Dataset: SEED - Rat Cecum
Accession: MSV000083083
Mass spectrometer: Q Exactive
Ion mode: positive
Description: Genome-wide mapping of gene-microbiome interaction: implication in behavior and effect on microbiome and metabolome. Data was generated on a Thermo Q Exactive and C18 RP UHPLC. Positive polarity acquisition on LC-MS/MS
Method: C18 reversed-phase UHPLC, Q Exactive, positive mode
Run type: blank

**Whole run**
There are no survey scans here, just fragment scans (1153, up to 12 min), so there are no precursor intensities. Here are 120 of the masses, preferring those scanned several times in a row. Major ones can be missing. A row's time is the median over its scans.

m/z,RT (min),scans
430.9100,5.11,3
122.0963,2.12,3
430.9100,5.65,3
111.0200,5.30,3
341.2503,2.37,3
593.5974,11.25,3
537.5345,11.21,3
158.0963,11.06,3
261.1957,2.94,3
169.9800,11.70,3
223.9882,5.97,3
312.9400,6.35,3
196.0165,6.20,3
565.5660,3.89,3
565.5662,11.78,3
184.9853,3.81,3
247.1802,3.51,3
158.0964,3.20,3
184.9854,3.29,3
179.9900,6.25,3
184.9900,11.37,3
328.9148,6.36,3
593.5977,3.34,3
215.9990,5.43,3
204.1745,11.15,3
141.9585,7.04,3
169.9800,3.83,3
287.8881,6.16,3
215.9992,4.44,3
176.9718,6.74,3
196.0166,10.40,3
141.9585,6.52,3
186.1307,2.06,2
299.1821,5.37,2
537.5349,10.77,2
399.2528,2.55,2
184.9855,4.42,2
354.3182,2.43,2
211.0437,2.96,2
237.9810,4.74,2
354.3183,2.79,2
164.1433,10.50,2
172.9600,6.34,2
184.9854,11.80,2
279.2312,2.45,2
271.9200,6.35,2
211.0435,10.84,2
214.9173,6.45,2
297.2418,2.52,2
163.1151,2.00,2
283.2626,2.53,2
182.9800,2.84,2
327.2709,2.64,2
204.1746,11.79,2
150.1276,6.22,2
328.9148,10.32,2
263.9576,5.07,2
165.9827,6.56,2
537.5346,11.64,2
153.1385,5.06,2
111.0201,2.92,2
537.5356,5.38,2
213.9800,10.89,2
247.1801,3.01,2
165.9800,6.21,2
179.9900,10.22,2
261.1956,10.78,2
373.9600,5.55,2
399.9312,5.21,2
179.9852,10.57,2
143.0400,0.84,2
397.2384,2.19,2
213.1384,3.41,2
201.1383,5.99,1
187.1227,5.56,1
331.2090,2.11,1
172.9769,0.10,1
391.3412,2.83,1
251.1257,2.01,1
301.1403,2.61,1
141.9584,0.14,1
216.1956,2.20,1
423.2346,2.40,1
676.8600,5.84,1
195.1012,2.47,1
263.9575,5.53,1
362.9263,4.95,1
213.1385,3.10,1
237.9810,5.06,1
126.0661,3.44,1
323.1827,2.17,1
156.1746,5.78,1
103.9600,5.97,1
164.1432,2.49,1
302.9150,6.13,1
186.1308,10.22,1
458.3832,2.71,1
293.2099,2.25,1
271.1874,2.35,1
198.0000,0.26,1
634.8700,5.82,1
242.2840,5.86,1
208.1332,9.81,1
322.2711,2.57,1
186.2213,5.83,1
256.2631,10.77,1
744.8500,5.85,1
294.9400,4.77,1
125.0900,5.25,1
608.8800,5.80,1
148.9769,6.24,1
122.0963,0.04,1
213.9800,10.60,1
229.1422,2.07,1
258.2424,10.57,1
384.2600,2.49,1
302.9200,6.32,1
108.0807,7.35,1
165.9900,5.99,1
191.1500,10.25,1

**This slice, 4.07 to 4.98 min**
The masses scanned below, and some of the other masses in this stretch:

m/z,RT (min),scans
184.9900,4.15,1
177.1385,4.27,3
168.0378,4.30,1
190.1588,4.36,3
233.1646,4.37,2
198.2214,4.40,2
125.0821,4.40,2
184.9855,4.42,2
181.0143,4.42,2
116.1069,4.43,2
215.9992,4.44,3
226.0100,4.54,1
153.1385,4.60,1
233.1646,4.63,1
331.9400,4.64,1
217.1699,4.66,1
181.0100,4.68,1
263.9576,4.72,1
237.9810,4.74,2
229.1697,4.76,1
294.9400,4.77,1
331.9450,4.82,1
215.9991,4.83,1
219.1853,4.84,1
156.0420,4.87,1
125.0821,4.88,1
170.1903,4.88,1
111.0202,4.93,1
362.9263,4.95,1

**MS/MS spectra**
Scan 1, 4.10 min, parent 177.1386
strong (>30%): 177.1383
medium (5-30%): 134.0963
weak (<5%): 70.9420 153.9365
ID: Ion C11H17N2+, likely [M+H]+ of C11H16N2; structure open. Estimated probability 0.98.
Peaks:
  177.1383 precursor
  134.0963 C9H12N+ (loss of C2H5N)
Candidates for C11H16N2 [M+H]+, with the chance of each:
  1-(3-Methylphenyl)piperazine, Cc1cccc(N2CCNCC2)c1: 0.07
  Ortho-Methylphenylpiperazine, Cc1ccccc1N1CCNCC1: 0.07
  1-(4-methylphenyl)piperazine, Cc1ccc(N2CCNCC2)cc1: 0.04
  other: 0.82

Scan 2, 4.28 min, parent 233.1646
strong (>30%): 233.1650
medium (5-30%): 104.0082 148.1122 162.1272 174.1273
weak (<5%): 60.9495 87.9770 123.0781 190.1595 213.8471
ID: Ion formula C14H21N2O+; adduct and structure open. Estimated probability 0.98.
Peaks:
  233.1650 precursor
  190.1595 C13H20N+ (loss of HNCO)
  174.1273 C12H16N+ (loss of C2H5NO)
  162.1272 C11H16N+ (loss of C3H5NO)
  148.1122 C10H14N+ (loss of C4H7NO)

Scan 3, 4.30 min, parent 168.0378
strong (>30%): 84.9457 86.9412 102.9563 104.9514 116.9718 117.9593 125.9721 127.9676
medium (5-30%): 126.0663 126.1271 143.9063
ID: Likely inorganic or metal-containing ion. Estimated probability 0.80.

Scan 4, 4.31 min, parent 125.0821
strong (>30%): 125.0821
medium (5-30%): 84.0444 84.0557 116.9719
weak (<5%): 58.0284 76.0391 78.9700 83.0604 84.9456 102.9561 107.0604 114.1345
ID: Best ion formula, uncertain: C5H9N4+.

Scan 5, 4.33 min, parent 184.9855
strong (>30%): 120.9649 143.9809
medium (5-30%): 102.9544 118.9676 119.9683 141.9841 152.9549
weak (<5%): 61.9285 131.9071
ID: Likely inorganic or metal-containing ion. Estimated probability 0.80.

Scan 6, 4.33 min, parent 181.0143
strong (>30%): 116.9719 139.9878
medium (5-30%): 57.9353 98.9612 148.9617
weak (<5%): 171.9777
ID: Likely inorganic or metal-containing ion. Estimated probability 0.80.

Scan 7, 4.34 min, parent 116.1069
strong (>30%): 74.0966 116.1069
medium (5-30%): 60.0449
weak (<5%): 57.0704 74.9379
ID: Ion formula C6H14NO+; adduct and structure open. Estimated probability 1.00. Class: Carboxylic acids and derivatives.
Peaks:
  116.1069 precursor
  74.0966 C4H12N+ (loss of C2H2O)
  60.0449 C2H6NO+ (loss of C4H8)
  57.0704 C4H9+ (loss of C2H5NO)

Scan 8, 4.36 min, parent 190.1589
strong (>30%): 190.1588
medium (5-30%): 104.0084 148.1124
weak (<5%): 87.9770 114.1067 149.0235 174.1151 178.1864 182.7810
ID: Ion formula C13H20N+; adduct and structure open. This scan alone may not settle the call.

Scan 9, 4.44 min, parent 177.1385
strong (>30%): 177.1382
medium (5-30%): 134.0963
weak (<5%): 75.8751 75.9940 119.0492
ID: Ion C11H17N2+, likely [M+H]+ of C11H16N2; structure open. This scan alone may not settle the call. Estimated probability 0.84.
Peaks:
  177.1382 precursor
  134.0963 C9H12N+ (loss of C2H5N)
Candidates for C11H16N2 [M+H]+, with the chance of each:
  1-(3-Methylphenyl)piperazine, Cc1cccc(N2CCNCC2)c1: 0.18
  1-(4-methylphenyl)piperazine, Cc1ccc(N2CCNCC2)cc1: 0.04
  Ortho-Methylphenylpiperazine, Cc1ccccc1N1CCNCC1: 0.03
  1-methyl-3-phenylpiperazine, CN1CCNC(c2ccccc2)C1: 0.03
  other: 0.72

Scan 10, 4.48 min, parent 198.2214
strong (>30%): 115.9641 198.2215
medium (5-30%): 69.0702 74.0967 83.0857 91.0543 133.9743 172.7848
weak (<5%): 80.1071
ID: Best ion formula, uncertain: C13H28N+.

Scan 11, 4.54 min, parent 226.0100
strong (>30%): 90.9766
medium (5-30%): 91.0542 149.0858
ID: Likely inorganic or metal-containing ion. Estimated probability 0.65.

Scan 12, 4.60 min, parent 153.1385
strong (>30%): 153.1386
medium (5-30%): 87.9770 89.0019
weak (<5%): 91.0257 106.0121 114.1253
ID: Best ion formula, uncertain: C9H17N2+. Another ion of the same compound would help confirm this.

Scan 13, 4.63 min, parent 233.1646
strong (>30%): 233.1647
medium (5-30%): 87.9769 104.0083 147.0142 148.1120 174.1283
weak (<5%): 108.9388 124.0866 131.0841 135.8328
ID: Best ion formula, uncertain: C14H21N2O+. The call may need more than this one scan.

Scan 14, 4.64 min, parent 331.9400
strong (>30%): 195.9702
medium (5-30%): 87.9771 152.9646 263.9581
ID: Likely inorganic or metal-containing ion. Estimated probability 0.80.

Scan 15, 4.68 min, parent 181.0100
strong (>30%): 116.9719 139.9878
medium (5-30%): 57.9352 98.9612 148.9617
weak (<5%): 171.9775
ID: Likely inorganic or metal-containing ion. Estimated probability 0.80.

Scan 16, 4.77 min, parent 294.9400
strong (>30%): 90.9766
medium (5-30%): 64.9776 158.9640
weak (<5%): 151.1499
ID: Likely salt cluster ion. Estimated probability 0.94.

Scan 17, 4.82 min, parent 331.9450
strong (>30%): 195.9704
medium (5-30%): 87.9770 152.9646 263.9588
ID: Likely inorganic or metal-containing ion. Estimated probability 0.80.

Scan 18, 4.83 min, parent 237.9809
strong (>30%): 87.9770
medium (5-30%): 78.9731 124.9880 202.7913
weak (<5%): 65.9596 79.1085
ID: Likely inorganic or metal-containing ion. Estimated probability 0.65.

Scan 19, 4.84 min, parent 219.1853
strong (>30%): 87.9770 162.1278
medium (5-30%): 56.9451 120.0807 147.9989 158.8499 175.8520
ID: Ion C14H23N2+, likely [M+H]+ of C14H22N2; structure open. Estimated probability 0.80.
Peaks:
  162.1278 C11H16N+ (loss of C3H7N)
  120.0807 C8H10N+ (loss of C6H13N)

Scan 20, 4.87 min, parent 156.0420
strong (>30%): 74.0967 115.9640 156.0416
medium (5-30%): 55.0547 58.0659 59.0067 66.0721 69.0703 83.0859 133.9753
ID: Likely inorganic or metal-containing ion. This scan alone may not settle the call. Estimated probability 0.78.

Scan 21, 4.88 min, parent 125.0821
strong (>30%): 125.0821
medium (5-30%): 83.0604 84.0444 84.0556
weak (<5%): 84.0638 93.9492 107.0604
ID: No confident match or formula.

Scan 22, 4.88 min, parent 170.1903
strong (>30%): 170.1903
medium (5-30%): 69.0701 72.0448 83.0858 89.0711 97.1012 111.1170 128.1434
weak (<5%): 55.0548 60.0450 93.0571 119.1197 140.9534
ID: Ion C11H24N+, likely [M+H]+ of C11H23N; structure open. Estimated probability 0.95. Class: Organonitrogen compounds.
Peaks:
  170.1903 precursor
  128.1434 C8H18N+ (loss of C3H6)
  111.1170 C8H15+ (loss of C3H9N)
  97.1012 C7H13+ (loss of C4H11N)
  83.0858 C6H11+ (loss of C5H13N)
  69.0701 C5H9+
  55.0548 C4H7+
Candidates for C11H23N [M+H]+, with the chance of each:
  CCCCCC=CCNCCC (in silico): 0.14
  undec-10-en-1-amine, C=CCCCCCCCCCN: 0.10
  N-methyldec-2-en-1-amine, CCCCCCCC=CCNC: 0.07
  other: 0.69

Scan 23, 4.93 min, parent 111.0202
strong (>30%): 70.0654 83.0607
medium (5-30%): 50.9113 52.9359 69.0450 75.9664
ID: Not annotated.

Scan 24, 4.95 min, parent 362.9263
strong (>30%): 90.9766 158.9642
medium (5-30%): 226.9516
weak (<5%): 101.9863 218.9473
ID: Likely salt cluster ion. Estimated probability 0.80.

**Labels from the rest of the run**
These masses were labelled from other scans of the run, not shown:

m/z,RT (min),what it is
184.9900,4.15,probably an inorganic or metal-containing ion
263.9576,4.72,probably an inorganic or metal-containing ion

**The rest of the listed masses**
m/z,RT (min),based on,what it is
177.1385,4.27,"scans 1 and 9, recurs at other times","probably C11H16N2 [M+H]+ (perhaps background, or a peak's tail)"
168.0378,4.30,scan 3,probably an inorganic or metal-containing ion
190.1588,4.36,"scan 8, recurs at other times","probably C13H20N+ (perhaps background, or a peak's tail)"
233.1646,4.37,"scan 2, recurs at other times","C14H21N2O+ (perhaps background, or a peak's tail)"
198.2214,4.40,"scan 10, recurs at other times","tentatively C13H28N+ (perhaps background, or a peak's tail)"
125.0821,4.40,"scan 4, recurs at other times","tentatively C5H9N4+ (perhaps background, or a peak's tail)"
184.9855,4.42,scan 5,probably an inorganic or metal-containing ion
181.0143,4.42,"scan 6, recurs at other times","probably an inorganic or metal-containing ion (perhaps background, or a peak's tail)"
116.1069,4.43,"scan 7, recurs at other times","C6H14NO+ (perhaps background, or a peak's tail)"
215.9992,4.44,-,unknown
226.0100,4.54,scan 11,probably an inorganic or metal-containing ion
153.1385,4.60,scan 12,tentatively C9H17N2+
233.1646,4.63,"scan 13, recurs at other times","tentatively C14H21N2O+ (perhaps background, or a peak's tail)"
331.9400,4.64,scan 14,probably an inorganic or metal-containing ion
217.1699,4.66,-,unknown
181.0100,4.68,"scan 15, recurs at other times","probably an inorganic or metal-containing ion (perhaps background, or a peak's tail)"
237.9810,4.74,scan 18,probably an inorganic or metal-containing ion
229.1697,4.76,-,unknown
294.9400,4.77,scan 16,probably a salt cluster ion
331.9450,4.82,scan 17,probably an inorganic or metal-containing ion
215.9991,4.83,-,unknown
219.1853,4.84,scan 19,probably C14H22N2 [M+H]+
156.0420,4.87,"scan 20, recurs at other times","probably an inorganic or metal-containing ion (perhaps background, or a peak's tail)"
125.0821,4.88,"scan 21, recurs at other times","unknown (perhaps background, or a peak's tail)"
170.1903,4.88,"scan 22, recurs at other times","probably C11H23N [M+H]+ (perhaps background, or a peak's tail)"
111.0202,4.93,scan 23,unknown
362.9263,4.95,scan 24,probably a salt cluster ion